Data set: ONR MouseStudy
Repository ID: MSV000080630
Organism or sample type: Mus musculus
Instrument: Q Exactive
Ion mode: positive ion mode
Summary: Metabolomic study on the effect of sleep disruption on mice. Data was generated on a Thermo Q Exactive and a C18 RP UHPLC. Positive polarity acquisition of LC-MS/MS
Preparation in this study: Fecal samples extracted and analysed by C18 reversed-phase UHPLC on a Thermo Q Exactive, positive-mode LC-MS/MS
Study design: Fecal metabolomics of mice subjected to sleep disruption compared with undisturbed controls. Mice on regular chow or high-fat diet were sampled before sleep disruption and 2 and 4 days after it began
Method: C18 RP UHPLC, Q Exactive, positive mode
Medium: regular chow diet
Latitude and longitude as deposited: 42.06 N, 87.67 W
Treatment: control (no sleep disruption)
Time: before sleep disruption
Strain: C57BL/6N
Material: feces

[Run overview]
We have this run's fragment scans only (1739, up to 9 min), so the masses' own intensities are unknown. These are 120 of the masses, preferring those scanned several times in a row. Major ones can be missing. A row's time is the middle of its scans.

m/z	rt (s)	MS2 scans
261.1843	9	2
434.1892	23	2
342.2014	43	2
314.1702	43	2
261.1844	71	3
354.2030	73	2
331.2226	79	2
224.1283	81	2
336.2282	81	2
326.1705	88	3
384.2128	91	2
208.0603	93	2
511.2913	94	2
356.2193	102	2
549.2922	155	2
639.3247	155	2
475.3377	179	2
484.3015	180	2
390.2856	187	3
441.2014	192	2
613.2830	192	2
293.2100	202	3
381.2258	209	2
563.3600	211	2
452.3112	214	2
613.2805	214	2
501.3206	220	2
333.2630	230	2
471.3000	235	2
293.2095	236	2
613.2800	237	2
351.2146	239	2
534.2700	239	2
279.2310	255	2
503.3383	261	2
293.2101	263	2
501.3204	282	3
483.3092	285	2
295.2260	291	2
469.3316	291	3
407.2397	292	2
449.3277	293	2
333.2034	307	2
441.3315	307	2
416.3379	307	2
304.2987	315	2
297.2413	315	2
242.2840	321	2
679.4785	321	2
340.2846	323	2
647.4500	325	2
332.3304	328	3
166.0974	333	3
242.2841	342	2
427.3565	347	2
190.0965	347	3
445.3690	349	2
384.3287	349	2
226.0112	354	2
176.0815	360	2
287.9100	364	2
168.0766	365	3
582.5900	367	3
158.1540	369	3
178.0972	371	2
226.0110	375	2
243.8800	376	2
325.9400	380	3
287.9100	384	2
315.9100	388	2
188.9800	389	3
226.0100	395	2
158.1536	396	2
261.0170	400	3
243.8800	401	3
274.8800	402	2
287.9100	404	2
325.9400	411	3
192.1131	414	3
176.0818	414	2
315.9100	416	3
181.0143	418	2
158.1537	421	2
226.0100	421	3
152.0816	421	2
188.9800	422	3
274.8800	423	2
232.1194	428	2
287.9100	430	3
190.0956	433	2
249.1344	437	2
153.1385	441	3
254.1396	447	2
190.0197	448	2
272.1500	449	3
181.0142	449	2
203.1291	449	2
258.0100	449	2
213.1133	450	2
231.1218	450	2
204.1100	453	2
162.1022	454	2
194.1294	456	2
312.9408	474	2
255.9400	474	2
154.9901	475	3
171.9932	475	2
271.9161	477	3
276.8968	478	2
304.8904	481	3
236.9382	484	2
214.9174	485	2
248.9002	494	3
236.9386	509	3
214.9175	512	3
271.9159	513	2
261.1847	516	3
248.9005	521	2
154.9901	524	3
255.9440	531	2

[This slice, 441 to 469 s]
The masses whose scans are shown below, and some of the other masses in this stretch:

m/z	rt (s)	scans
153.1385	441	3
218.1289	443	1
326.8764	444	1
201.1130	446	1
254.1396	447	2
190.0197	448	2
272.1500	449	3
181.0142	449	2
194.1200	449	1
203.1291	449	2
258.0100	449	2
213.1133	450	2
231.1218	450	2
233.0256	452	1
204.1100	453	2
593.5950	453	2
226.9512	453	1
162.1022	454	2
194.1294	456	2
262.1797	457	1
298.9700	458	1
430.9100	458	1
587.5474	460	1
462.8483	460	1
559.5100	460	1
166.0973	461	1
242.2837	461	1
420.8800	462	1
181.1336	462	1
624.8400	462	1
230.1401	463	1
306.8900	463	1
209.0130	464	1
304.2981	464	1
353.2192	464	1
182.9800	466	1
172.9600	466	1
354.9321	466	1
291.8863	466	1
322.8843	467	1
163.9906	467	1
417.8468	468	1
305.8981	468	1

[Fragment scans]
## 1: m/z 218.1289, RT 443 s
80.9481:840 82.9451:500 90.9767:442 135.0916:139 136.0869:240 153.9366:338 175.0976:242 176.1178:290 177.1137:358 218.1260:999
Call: Precursor loses C2H2O to 176.1178. Low-mass fragments fit 135.0916 C8H11N2+.

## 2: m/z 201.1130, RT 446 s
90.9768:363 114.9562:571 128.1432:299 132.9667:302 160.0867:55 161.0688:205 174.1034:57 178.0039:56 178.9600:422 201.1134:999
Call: Precursor loses HCN to 174.1034. Tentative composition C11H13N4+. This spectrum alone may not be enough to confirm it. Some main peaks are unassigned, so the spectrum may be mixed.

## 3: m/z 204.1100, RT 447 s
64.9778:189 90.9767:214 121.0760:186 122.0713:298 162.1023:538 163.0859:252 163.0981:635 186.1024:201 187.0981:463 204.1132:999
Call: Low-mass fragments fit 121.0760 C7H9N2+.

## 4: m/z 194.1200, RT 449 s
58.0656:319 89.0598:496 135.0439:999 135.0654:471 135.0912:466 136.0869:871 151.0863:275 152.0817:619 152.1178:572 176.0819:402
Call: Low-mass fragments fit 89.0598 C4H9O2+, 58.0656 C3H8N+.

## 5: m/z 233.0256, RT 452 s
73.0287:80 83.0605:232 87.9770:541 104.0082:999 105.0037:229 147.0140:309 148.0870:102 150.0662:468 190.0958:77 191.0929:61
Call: Low-mass fragments fit 73.0287 C3H5O2+.

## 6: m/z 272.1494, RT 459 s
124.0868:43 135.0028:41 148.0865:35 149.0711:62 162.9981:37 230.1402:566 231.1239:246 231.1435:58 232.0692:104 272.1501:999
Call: Precursor loses C2H2O to 230.1402. Tentative composition C14H18N5O+. Another ion of the same compound would help confirm this.

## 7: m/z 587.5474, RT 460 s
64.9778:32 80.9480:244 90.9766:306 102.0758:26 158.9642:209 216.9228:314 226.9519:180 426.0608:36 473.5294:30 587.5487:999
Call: Likely inorganic or metal-containing ion.

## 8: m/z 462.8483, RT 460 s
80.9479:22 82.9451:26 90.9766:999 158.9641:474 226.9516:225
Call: Probably not a sample metabolite as such: salt cluster ion, C4H8O10Cl2Na6K+.

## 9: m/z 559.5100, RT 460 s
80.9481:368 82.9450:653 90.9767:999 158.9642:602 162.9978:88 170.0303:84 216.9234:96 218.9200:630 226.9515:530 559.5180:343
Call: Likely inorganic or metal-containing ion.

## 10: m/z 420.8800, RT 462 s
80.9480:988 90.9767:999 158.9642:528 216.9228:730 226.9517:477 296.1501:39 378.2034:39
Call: Likely inorganic or metal-containing ion.

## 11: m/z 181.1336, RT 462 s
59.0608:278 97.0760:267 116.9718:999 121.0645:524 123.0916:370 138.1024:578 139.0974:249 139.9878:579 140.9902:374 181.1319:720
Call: Low-mass fragments fit 123.0916 C7H11N2+, 97.0760 C5H9N2+, 59.0608 C2H7N2+.

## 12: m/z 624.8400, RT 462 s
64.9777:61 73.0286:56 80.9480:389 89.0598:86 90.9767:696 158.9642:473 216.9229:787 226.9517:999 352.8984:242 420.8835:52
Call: Likely inorganic or metal-containing ion.

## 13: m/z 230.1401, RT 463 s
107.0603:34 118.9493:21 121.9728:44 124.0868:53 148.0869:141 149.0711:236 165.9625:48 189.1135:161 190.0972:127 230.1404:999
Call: Fragment formulas: 189.1135 C10H13N4+, 148.0869 C8H10N3+, 124.0868 C6H10N3+. Tentative composition C12H16N5+.

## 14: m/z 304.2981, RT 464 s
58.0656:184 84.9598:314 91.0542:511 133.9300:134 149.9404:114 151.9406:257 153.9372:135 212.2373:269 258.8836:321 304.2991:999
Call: Fragment formulas: 212.2373 C14H30N+, 91.0542 C7H7+, 58.0656 C3H8N+. [M]+ of C21H38N; probably Benzododecinium, CCCCCCCCCCCC[N+](C)(C)Cc1ccccc1 or a near isomer.

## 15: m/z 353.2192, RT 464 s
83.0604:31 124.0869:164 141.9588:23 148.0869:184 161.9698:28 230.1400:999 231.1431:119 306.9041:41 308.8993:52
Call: Probably not a sample metabolite as such: magnesium adduct ion, MgC13H35N3O4S+.

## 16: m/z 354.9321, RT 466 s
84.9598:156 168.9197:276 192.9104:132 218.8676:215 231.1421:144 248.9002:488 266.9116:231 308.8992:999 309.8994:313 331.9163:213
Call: Likely inorganic or metal-containing ion.

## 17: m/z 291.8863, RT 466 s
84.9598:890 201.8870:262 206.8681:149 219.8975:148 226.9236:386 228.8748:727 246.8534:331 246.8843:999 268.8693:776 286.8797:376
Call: Likely inorganic or metal-containing ion.

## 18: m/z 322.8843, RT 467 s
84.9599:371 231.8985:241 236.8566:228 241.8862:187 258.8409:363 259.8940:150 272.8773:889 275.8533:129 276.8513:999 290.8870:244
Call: Likely inorganic or metal-containing ion.

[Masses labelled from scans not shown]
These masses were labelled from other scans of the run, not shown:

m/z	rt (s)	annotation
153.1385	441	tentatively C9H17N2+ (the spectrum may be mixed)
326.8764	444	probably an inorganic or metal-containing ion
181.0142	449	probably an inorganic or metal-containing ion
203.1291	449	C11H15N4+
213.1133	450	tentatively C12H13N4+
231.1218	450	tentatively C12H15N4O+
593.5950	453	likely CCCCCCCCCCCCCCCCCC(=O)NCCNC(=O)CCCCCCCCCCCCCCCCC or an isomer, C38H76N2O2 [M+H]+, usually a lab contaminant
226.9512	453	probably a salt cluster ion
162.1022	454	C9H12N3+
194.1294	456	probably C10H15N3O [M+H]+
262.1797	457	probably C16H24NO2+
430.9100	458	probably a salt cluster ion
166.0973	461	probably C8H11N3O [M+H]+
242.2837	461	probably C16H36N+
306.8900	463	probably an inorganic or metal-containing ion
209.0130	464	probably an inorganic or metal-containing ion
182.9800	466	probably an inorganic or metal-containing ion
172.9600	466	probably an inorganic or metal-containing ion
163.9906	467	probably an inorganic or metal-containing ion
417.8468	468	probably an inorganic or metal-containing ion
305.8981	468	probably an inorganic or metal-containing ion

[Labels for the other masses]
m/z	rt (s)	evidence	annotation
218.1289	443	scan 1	unlabelled
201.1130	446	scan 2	tentatively C11H13N4+ (the spectrum may be mixed)
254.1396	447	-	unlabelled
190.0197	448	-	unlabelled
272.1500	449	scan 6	tentatively C14H18N5O+
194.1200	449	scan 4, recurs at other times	unlabelled (perhaps background, or a peak's tail)
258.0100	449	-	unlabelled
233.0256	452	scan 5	unlabelled
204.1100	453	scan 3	unlabelled
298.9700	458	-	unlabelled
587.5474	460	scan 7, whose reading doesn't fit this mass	unlabelled
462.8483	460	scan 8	probably a salt cluster ion
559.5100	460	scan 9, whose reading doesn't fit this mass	unlabelled
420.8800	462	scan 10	probably an inorganic or metal-containing ion
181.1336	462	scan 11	unlabelled
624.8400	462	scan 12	probably an inorganic or metal-containing ion
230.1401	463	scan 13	tentatively C12H16N5+
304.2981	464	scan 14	likely Benzododecinium or an isomer, C21H38N [M]+, usually a lab contaminant
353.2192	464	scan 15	probably a magnesium adduct ion
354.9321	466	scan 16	probably an inorganic or metal-containing ion
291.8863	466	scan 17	probably an inorganic or metal-containing ion
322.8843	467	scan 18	probably an inorganic or metal-containing ion